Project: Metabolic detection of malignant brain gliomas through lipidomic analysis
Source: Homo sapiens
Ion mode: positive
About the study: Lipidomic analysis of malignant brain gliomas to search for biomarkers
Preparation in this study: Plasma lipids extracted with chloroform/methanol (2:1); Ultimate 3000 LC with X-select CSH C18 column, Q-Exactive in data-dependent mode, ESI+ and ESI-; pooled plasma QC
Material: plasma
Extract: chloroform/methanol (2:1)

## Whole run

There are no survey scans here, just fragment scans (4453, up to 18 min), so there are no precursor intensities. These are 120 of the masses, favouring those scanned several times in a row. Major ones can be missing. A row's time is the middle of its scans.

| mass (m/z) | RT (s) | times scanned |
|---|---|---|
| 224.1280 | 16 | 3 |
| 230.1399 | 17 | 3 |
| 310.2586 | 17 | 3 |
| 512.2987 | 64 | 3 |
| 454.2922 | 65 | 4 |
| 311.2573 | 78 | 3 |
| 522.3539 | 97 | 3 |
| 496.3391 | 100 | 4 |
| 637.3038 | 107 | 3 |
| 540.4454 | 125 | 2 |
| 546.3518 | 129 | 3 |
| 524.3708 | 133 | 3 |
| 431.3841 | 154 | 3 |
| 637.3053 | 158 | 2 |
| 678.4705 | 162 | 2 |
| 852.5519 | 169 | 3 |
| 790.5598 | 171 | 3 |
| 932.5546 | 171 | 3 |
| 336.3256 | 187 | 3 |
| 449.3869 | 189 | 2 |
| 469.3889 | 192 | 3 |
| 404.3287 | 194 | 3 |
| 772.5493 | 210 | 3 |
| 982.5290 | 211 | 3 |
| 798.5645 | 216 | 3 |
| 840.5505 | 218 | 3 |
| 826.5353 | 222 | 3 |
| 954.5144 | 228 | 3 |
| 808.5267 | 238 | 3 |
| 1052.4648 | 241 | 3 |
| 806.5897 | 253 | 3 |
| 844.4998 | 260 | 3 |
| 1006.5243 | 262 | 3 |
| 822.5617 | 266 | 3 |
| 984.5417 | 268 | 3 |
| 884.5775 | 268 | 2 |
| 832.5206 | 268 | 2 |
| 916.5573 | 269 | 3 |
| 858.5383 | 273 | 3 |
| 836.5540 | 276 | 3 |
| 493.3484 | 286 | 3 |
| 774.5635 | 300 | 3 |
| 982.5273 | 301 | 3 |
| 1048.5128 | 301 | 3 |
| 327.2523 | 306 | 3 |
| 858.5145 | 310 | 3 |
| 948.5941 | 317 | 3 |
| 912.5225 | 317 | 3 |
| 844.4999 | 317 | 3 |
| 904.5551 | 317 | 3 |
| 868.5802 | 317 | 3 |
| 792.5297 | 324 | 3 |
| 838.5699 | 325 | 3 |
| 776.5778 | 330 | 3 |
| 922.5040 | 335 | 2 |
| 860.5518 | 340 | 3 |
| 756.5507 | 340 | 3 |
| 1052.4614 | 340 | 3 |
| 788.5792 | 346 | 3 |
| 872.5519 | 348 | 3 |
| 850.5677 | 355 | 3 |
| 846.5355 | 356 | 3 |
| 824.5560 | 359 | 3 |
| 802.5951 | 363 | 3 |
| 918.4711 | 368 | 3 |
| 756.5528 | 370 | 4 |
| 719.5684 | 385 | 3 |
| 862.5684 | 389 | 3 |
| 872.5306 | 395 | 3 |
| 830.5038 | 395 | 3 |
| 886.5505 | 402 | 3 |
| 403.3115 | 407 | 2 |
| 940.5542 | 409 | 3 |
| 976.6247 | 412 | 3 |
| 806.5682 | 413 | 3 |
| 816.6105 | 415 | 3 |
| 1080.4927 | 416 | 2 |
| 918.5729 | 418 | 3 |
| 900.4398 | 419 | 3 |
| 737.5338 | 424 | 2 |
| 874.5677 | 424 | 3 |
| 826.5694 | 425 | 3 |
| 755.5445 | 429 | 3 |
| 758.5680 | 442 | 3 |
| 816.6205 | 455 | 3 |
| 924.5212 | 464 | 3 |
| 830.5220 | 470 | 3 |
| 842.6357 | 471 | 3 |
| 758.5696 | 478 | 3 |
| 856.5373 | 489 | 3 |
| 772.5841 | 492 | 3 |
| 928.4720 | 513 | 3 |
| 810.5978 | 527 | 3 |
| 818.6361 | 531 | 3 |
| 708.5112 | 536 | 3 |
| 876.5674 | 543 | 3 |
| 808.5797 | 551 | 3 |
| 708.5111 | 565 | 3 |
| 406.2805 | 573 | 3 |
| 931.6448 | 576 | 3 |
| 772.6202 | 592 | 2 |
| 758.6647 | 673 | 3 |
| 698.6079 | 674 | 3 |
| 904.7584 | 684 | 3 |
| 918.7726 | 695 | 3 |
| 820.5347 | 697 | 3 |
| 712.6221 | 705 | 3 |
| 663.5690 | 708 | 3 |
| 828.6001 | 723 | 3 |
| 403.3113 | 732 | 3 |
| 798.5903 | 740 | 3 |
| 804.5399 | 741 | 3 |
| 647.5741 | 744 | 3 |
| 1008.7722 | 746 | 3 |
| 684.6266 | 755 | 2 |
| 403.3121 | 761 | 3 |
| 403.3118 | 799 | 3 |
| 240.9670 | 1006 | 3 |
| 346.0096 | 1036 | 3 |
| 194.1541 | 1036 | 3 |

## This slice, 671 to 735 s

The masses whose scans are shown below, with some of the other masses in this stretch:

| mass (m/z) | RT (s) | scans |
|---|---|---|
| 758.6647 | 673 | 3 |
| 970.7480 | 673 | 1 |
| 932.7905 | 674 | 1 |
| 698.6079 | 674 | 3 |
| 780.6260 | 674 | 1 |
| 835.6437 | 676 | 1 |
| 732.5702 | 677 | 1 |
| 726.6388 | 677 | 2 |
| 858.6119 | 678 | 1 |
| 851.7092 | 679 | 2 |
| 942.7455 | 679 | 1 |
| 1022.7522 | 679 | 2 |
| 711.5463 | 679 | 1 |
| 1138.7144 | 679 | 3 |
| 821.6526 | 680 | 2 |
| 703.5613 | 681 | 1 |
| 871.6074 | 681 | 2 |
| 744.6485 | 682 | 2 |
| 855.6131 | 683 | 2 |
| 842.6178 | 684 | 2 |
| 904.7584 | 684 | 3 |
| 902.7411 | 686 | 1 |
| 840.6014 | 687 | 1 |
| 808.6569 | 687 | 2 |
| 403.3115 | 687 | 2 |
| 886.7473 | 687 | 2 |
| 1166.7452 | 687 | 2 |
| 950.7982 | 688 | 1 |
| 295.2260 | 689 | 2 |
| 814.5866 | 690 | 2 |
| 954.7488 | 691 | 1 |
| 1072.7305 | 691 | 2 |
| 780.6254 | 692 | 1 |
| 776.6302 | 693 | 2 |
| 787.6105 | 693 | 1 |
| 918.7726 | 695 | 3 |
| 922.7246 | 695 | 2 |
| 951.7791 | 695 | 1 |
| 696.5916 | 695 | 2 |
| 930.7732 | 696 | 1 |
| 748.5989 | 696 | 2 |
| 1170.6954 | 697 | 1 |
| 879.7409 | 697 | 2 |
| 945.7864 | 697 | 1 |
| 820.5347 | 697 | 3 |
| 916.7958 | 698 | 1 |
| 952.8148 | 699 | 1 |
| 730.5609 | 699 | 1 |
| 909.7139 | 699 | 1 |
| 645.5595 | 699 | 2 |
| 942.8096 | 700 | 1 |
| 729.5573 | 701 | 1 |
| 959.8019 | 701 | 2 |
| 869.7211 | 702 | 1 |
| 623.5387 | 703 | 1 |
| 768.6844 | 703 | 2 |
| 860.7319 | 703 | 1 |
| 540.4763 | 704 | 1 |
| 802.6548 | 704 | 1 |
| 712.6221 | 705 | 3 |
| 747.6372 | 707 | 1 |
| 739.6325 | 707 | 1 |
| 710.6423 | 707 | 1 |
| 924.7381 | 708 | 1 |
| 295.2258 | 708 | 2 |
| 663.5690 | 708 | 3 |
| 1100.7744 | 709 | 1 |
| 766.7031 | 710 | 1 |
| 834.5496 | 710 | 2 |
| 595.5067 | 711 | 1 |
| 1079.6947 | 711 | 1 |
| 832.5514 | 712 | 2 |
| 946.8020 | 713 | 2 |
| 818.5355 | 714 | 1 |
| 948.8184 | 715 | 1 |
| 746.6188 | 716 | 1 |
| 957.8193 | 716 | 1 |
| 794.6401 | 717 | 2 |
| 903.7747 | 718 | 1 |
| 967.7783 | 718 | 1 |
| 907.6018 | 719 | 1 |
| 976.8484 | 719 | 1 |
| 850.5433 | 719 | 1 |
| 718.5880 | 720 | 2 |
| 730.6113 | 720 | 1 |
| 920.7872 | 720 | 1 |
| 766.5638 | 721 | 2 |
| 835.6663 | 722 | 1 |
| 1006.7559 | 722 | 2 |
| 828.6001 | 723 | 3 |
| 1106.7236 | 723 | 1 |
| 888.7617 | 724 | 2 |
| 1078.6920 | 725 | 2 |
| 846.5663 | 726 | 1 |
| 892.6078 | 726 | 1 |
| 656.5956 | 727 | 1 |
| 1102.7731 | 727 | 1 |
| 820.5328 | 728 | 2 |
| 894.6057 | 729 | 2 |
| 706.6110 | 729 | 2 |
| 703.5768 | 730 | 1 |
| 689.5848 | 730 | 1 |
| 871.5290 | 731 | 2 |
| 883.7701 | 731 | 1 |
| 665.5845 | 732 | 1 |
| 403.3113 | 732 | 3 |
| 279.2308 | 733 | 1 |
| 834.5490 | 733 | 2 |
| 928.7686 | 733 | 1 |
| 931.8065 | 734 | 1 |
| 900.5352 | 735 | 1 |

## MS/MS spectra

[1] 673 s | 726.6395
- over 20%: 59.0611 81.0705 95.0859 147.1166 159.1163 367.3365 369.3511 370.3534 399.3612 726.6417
C47H84NO4+; most likely C47H80O4 as [M+NH4]+. No structure assigned. Class: Steroids and steroid derivatives.
Peak formulas, by exact mass: 81.0705: C6H9+ | 95.0859: C7H11+ | 147.1166: C11H15+ | 159.1163: C12H15+ | 367.3365: C27H43+ | 369.3511: C27H45+ | 399.3612: C28H47O+ | 726.6417: C47H84NO4+ (precursor)

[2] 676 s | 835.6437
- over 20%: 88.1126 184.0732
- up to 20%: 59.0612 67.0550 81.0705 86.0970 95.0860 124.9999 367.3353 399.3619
Fragments with one fitting formula: 95.0860 C7H11+, 88.1126 C5H14N+, 86.0970 C5H12N+, 81.0705 C6H9+, 67.0550 C5H7+, 59.0612 C2H7N2+. No formula scored well. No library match.

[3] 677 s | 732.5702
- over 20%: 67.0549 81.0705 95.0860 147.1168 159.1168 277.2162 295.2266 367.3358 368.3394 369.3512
Fragments with one fitting formula: 159.1168 C12H15+, 147.1168 C11H15+, 95.0860 C7H11+, 81.0705 C6H9+, 67.0549 C5H7+. No formula scored well. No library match.

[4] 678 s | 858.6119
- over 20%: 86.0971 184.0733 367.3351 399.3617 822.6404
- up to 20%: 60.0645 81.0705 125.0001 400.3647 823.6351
Best ion formula, uncertain: C47H91KNNaO6P+. This ion alone may not settle the call.
Peak formulas, by exact mass: 81.0705: C6H9+ | 86.0971: C5H12N+

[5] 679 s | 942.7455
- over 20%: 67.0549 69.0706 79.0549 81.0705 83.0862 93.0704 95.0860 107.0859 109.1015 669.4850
Fragments with one fitting formula: 109.1015 C8H13+, 107.0859 C8H11+, 95.0860 C7H11+, 93.0704 C7H9+, 83.0862 C6H11+, 81.0705 C6H9+, 79.0549 C6H7+, 69.0706 C5H9+, 67.0549 C5H7+. No formula scored well. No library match.

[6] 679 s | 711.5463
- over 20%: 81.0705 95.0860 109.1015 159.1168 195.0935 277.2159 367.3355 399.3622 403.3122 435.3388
Fragments with one fitting formula: 159.1168 C12H15+, 109.1015 C8H13+, 95.0860 C7H11+, 81.0705 C6H9+. No formula scored well. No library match.

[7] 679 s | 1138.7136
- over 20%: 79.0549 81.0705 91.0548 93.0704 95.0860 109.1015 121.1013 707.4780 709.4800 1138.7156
Fragments with one fitting formula: 121.1013 C9H13+, 109.1015 C8H13+, 95.0860 C7H11+, 93.0704 C7H9+, 91.0548 C7H7+, 81.0705 C6H9+, 79.0549 C6H7+. No formula scored well. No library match.

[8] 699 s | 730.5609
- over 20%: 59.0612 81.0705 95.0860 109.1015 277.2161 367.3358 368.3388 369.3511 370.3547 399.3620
Fragments with one fitting formula: 109.1015 C8H13+, 95.0860 C7H11+, 81.0705 C6H9+, 59.0612 C2H7N2+. No formula scored well. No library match.

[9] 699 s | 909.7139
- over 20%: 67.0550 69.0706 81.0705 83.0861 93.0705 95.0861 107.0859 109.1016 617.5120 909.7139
Best ion formula, uncertain: C55H98NaO8+.
Peak formulas, by exact mass: 67.0550: C5H7+ | 69.0706: C5H9+ | 81.0705: C6H9+ | 83.0861: C6H11+ | 93.0705: C7H9+ | 95.0861: C7H11+ | 107.0859: C8H11+ | 109.1016: C8H13+ | 909.7139: C55H98NaO8+ (precursor)

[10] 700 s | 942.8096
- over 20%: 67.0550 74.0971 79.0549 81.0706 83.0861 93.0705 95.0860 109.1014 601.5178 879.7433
Best ion formula, uncertain: C59H108NO7+.
Peak formulas, by exact mass: 67.0550: C5H7+ | 79.0549: C6H7+ | 81.0706: C6H9+ | 83.0861: C6H11+ | 93.0705: C7H9+ | 95.0860: C7H11+ | 109.1014: C8H13+ | 601.5178: C39H69O4+ | 879.7433: C57H99O6+

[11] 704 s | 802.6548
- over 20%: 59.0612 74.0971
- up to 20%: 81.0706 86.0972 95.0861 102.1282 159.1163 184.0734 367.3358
Fragments with one fitting formula: 74.0971 C4H12N+, 59.0612 C2H7N2+. No formula scored well. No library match.

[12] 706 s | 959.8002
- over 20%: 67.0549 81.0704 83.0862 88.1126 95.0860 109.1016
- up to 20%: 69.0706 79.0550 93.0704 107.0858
Best ion formula, uncertain: C58H107N2O8+. This ion alone may not settle the call.
Peak formulas, by exact mass: 67.0549: C5H7+ | 69.0706: C5H9+ | 79.0550: C6H7+ | 81.0704: C6H9+ | 83.0862: C6H11+ | 88.1126: C5H14N+ | 93.0704: C7H9+ | 95.0860: C7H11+ | 107.0858: C8H11+ | 109.1016: C8H13+

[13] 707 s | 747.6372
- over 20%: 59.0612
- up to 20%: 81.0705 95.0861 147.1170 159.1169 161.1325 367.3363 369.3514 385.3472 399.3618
Best ion formula, uncertain: C49H83N2O3+. This ion alone may not settle the call.
Peak formulas, by exact mass: 59.0612: C2H7N2+ | 81.0705: C6H9+ | 95.0861: C7H11+ | 147.1170: C11H15+ | 159.1169: C12H15+ | 161.1325: C12H17+ | 367.3363: C27H43+ | 369.3514: C27H45+ | 385.3472: C27H45O+

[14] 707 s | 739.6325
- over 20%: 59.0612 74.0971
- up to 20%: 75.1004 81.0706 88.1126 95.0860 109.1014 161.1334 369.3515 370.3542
Fragments with one fitting formula: 88.1126 C5H14N+, 74.0971 C4H12N+, 59.0612 C2H7N2+. Formula candidates: C47H83N2O4+, score 0.20. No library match.

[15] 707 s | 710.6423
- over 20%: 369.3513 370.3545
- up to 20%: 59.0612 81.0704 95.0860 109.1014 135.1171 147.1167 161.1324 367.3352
A weak lead: CE 20:2;O, C47H80O3, [M+NH4]+.
Peak formulas, by exact mass: 81.0704: C6H9+ | 95.0860: C7H11+ | 109.1014: C8H13+ | 135.1171: C10H15+ | 147.1167: C11H15+ | 161.1324: C12H17+ | 367.3352: C27H43+ | 369.3513: C27H45+

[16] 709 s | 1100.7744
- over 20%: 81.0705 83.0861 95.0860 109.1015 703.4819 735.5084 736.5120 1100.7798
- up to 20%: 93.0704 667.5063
Fragments with one fitting formula: 109.1015 C8H13+, 95.0860 C7H11+, 93.0704 C7H9+, 83.0861 C6H11+, 81.0705 C6H9+. No formula scored well. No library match.

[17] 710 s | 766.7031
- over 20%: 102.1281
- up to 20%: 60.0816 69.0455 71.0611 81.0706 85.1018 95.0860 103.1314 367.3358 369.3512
Fragments with one fitting formula: 102.1281 C6H16N+, 71.0611 C3H7N2+, 60.0816 C3H10N+. No formula scored well. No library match.

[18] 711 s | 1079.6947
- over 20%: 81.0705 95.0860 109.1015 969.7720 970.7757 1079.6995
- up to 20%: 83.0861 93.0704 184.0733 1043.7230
Precursor loses HCl to 1043.7230. Fragments with one fitting formula: 109.1015 C8H13+, 95.0860 C7H11+, 93.0704 C7H9+, 83.0861 C6H11+, 81.0705 C6H9+. No formula scored well. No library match.

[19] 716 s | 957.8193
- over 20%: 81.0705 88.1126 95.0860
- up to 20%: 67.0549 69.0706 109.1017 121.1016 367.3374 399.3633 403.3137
Best ion formula, uncertain: C59H109N2O7+. This ion alone may not settle the call.
Peak formulas, by exact mass: 67.0549: C5H7+ | 69.0706: C5H9+ | 81.0705: C6H9+ | 88.1126: C5H14N+ | 95.0860: C7H11+ | 109.1017: C8H13+ | 121.1016: C9H13+ | 367.3374: C27H43+ | 399.3633: C28H47O+ | 403.3137: C28H39N2+

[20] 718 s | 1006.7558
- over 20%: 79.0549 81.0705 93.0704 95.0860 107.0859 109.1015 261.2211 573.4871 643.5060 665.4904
Fragments with one fitting formula: 109.1015 C8H13+, 107.0859 C8H11+, 95.0860 C7H11+, 93.0704 C7H9+, 81.0705 C6H9+, 79.0549 C6H7+. No formula scored well. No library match.

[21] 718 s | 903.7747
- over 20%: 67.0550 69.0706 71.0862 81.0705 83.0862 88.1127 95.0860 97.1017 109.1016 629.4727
Best ion formula, uncertain: C55H103N2O7+. This ion alone may not settle the call.
Peak formulas, by exact mass: 67.0550: C5H7+ | 69.0706: C5H9+ | 71.0862: C5H11+ | 81.0705: C6H9+ | 83.0862: C6H11+ | 88.1127: C5H14N+ | 95.0860: C7H11+ | 97.1017: C7H13+ | 109.1016: C8H13+

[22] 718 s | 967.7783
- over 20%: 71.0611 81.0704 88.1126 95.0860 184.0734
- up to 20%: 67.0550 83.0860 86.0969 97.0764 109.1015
Fragments with one fitting formula: 109.1015 C8H13+, 97.0764 C5H9N2+, 95.0860 C7H11+, 88.1126 C5H14N+, 86.0969 C5H12N+, 83.0860 C6H11+, 81.0704 C6H9+, 71.0611 C3H7N2+, 67.0550 C5H7+. No formula scored well. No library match.

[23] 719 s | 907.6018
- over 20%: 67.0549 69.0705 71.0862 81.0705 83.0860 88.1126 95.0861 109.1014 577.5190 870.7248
Fragments with one fitting formula: 109.1014 C8H13+, 95.0861 C7H11+, 88.1126 C5H14N+, 83.0860 C6H11+, 81.0705 C6H9+, 71.0862 C5H11+, 69.0705 C5H9+, 67.0549 C5H7+. No formula scored well. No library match.

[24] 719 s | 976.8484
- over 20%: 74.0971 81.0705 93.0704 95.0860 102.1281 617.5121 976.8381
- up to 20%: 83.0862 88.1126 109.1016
Fragments with one fitting formula: 109.1016 C8H13+, 102.1281 C6H16N+, 95.0860 C7H11+, 93.0704 C7H9+, 88.1126 C5H14N+, 83.0862 C6H11+, 81.0705 C6H9+, 74.0971 C4H12N+. No formula scored well. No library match.

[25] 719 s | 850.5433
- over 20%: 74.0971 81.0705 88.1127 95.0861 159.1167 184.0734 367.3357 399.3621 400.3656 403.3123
Fragments with one fitting formula: 159.1167 C12H15+, 95.0861 C7H11+, 88.1127 C5H14N+, 81.0705 C6H9+, 74.0971 C4H12N+. No formula scored well. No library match.

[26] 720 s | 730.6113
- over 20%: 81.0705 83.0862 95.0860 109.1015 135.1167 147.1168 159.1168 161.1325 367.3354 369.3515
A weak lead: CE 22:6;O, C49H76O3, [M+NH4]+.
Peak formulas, by exact mass: 81.0705: C6H9+ | 83.0862: C6H11+ | 95.0860: C7H11+ | 109.1015: C8H13+ | 135.1167: C10H15+ | 147.1168: C11H15+ | 159.1168: C12H15+ | 161.1325: C12H17+ | 367.3354: C27H43+ | 369.3515: C27H45+

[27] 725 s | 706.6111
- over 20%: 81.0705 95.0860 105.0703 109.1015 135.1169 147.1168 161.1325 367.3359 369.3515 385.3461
Likely the lipid CE 20:4;O (C47H76O3, [M+NH4]+).
Peak formulas, by exact mass: 81.0705: C6H9+ | 95.0860: C7H11+ | 105.0703: C8H9+ | 109.1015: C8H13+ | 135.1169: C10H15+ | 147.1168: C11H15+ | 161.1325: C12H17+ | 367.3359: C27H43+ | 369.3515: C27H45+ | 385.3461: C27H45O+

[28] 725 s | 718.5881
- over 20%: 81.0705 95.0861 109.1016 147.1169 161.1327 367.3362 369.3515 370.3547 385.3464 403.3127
Best ion formula, uncertain: C45H81ClNO3+.
Peak formulas, by exact mass: 81.0705: C6H9+ | 95.0861: C7H11+ | 109.1016: C8H13+ | 147.1169: C11H15+ | 161.1327: C12H17+ | 367.3362: C27H43+ | 369.3515: C27H45+ | 385.3464: C27H45O+ | 403.3127: C27H44Cl+

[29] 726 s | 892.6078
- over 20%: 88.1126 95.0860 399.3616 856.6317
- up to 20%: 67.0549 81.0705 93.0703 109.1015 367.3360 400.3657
Precursor loses HCl to 856.6317. Fragments with one fitting formula: 109.1015 C8H13+, 95.0860 C7H11+, 93.0703 C7H9+, 88.1126 C5H14N+, 81.0705 C6H9+, 67.0549 C5H7+. No formula scored well. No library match.

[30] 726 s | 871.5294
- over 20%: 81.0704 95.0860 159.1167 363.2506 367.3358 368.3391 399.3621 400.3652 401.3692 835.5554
Precursor loses HCl to 835.5554. Fragments with one fitting formula: 159.1167 C12H15+, 95.0860 C7H11+, 81.0704 C6H9+. No formula scored well. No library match.

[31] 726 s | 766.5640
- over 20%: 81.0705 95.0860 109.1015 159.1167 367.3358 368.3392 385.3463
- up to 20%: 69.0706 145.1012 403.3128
Fragments with one fitting formula: 159.1167 C12H15+, 145.1012 C11H13+, 109.1015 C8H13+, 95.0860 C7H11+, 81.0705 C6H9+, 69.0706 C5H9+. No formula scored well. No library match.

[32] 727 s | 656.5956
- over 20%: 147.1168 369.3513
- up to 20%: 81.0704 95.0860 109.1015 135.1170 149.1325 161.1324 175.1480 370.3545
Formula candidates: C43H78NO3+, score 0.79. Under C43H78NO3+: fragments: 369.3513 C27H45+, 175.1480 C13H19+, 161.1324 C12H17+, 149.1325 C11H17+, 147.1168 C11H15+, 135.1170 C10H15+, 109.1015 C8H13+, 95.0860 C7H11+, 81.0704 C6H9+. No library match.

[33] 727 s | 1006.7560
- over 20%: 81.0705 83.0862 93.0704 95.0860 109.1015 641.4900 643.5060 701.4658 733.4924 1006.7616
Fragments with one fitting formula: 109.1015 C8H13+, 95.0860 C7H11+, 93.0704 C7H9+, 83.0862 C6H11+, 81.0705 C6H9+. No formula scored well. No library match.

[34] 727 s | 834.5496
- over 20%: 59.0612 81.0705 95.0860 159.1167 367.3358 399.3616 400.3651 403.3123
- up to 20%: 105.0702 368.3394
Fragments with one fitting formula: 159.1167 C12H15+, 105.0702 C8H9+, 95.0860 C7H11+, 81.0705 C6H9+, 59.0612 C2H7N2+. No formula scored well. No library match.

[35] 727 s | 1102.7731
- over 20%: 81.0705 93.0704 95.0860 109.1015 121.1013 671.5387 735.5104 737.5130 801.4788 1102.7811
Fragments with one fitting formula: 121.1013 C9H13+, 109.1015 C8H13+, 95.0860 C7H11+, 93.0704 C7H9+, 81.0705 C6H9+. No formula scored well. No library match.

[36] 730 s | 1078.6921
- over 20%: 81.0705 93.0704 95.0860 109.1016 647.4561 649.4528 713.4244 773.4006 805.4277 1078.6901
Fragments with one fitting formula: 109.1016 C8H13+, 95.0860 C7H11+, 93.0704 C7H9+, 81.0705 C6H9+. No formula scored well. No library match.

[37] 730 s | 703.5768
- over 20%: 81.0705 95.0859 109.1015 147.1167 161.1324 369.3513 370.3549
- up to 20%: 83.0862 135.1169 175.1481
Fragments with one fitting formula: 161.1324 C12H17+, 147.1167 C11H15+, 135.1169 C10H15+, 109.1015 C8H13+, 95.0859 C7H11+, 83.0862 C6H11+, 81.0705 C6H9+. Formula candidates: C46H75N2O3+, score 0.09. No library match.

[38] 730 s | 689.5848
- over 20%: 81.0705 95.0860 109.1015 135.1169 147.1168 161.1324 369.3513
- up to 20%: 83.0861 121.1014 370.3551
Comes out with scan 27, and together they fit one molecule, C47H76O3, as [M+NH4]+ there and [M+H]+ here. Likely the lipid CE 20:4;O (C47H76O3, [M+H]+).
Peak formulas, by exact mass: 81.0705: C6H9+ | 83.0861: C6H11+ | 95.0860: C7H11+ | 109.1015: C8H13+ | 121.1014: C9H13+ | 135.1169: C10H15+ | 147.1168: C11H15+ | 161.1324: C12H17+ | 369.3513: C27H45+

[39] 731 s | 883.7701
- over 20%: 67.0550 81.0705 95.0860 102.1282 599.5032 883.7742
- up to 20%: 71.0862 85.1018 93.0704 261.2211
Fragments with one fitting formula: 102.1282 C6H16N+, 95.0860 C7H11+, 93.0704 C7H9+, 85.1018 C6H13+, 81.0705 C6H9+, 71.0862 C5H11+, 67.0550 C5H7+. No formula scored well. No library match.

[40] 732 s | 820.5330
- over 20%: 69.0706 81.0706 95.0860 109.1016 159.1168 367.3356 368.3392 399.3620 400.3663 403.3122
Fragments with one fitting formula: 159.1168 C12H15+, 109.1016 C8H13+, 95.0860 C7H11+, 81.0706 C6H9+, 69.0706 C5H9+. No formula scored well. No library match.

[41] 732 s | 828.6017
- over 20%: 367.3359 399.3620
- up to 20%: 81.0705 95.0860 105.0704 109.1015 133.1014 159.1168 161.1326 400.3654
Fragments with one fitting formula: 161.1326 C12H17+, 159.1168 C12H15+, 133.1014 C10H13+, 105.0704 C8H9+, 95.0860 C7H11+, 81.0705 C6H9+. No formula scored well. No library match.

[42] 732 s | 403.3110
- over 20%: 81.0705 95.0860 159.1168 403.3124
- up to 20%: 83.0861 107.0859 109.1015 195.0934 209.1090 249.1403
Fragments with one fitting formula: 159.1168 C12H15+, 109.1015 C8H13+, 107.0859 C8H11+, 95.0860 C7H11+, 83.0861 C6H11+, 81.0705 C6H9+. Formula candidates: C28H39N2+, score 0.20. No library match.

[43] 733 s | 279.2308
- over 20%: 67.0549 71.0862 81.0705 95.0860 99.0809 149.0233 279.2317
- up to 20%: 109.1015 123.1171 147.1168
Ion formula C18H31O2+; adduct and structure open.
Peak formulas, by exact mass: 67.0549: C5H7+ | 71.0862: C5H11+ | 81.0705: C6H9+ | 95.0860: C7H11+ | 99.0809: C6H11O+ | 109.1015: C8H13+ | 123.1171: C9H15+ | 147.1168: C11H15+ | 279.2317: C18H31O2+ (precursor)

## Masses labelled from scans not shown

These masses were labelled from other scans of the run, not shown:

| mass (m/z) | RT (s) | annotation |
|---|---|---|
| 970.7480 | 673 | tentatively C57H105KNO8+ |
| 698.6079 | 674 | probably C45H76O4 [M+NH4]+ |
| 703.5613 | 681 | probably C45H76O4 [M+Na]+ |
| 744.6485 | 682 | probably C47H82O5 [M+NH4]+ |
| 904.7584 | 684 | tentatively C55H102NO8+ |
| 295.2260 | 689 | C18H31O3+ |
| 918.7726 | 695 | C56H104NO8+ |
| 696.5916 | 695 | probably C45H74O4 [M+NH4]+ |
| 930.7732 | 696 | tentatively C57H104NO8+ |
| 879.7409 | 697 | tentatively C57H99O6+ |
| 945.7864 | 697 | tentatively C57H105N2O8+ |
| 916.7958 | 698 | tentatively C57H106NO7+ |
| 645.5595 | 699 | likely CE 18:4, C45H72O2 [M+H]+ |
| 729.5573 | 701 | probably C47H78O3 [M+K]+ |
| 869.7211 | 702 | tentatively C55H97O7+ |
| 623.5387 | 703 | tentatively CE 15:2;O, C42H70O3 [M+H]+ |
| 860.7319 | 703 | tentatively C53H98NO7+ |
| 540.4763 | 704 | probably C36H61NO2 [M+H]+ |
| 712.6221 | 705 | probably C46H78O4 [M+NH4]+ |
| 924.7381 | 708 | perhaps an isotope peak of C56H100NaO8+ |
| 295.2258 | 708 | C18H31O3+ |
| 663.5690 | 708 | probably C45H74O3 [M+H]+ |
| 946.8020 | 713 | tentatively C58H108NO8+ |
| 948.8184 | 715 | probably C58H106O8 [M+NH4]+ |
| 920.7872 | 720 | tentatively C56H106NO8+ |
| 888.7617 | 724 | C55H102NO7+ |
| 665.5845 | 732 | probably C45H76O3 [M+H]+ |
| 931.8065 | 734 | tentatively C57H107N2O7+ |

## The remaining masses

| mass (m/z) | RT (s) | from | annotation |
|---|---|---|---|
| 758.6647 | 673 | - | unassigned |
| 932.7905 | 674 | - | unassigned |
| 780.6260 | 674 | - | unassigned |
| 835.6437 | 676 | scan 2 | unassigned |
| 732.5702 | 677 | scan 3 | unassigned |
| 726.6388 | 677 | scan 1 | probably C47H80O4 [M+NH4]+ |
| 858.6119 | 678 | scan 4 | tentatively C47H91KNNaO6P+ |
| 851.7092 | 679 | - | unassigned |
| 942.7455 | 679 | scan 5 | unassigned |
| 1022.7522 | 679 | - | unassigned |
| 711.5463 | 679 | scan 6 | unassigned |
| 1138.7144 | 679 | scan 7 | unassigned |
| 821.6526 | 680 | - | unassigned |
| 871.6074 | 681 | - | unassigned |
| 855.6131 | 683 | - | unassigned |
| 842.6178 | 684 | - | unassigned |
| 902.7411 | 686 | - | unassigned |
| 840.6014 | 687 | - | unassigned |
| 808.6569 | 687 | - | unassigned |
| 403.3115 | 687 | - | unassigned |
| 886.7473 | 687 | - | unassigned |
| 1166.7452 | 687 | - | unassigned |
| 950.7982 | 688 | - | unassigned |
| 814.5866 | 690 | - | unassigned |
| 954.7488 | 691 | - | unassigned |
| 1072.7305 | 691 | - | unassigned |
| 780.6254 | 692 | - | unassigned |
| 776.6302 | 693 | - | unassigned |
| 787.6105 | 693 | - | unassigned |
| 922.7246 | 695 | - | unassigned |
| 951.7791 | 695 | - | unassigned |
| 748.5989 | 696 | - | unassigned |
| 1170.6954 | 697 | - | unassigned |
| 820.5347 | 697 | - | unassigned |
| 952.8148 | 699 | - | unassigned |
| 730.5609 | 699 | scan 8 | unassigned |
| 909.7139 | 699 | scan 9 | tentatively C55H98NaO8+ |
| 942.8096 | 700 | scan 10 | tentatively C59H108NO7+ |
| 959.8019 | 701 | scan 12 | tentatively C58H107N2O8+ |
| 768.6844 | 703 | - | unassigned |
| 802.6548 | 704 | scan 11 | unassigned |
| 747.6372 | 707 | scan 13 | tentatively C49H83N2O3+ |
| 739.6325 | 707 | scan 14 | unassigned |
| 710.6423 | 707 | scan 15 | tentatively CE 20:2;O, C47H80O3 [M+NH4]+ |
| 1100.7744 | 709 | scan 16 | unassigned |
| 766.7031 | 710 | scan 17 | unassigned |
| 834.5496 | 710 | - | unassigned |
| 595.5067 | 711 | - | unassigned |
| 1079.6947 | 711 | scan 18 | unassigned |
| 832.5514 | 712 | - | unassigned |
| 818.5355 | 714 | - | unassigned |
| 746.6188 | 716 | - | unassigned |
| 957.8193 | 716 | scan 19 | tentatively C59H109N2O7+ |
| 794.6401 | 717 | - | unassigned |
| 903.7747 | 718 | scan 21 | tentatively C55H103N2O7+ |
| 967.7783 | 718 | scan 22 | unassigned |
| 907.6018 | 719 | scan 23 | unassigned |
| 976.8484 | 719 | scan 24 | unassigned |
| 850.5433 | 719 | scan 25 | unassigned |
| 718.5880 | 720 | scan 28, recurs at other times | tentatively C45H81ClNO3+ (perhaps background, or a peak's tail) |
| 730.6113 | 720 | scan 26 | tentatively CE 22:6;O, C49H76O3 [M+NH4]+ |
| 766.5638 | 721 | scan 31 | unassigned |
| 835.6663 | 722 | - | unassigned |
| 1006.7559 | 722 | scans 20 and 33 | unassigned |
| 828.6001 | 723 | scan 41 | unassigned |
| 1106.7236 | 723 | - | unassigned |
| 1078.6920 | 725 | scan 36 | unassigned |
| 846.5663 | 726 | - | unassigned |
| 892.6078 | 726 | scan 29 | unassigned |
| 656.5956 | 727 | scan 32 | unassigned |
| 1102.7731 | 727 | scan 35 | unassigned |
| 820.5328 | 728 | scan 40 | unassigned |
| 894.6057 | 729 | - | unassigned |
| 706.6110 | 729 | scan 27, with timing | probably [M+NH4]+ of the molecule that gives 689.5848 (likely CE 20:4;O) |
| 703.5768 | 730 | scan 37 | unassigned |
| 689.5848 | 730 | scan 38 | likely CE 20:4;O, C47H76O3 [M+H]+ |
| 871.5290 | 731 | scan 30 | unassigned |
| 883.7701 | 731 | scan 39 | unassigned |
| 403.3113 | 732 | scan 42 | unassigned |
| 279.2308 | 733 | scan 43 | C18H31O2+ |
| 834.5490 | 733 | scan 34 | unassigned |
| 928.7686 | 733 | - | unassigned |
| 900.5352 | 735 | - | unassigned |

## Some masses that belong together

- At 730 s, 2 masses probably come from one molecule, likely CE 20:4;O (C47H76O3): 689.5848 [M+H]+ and 706.6110 [M+NH4]+.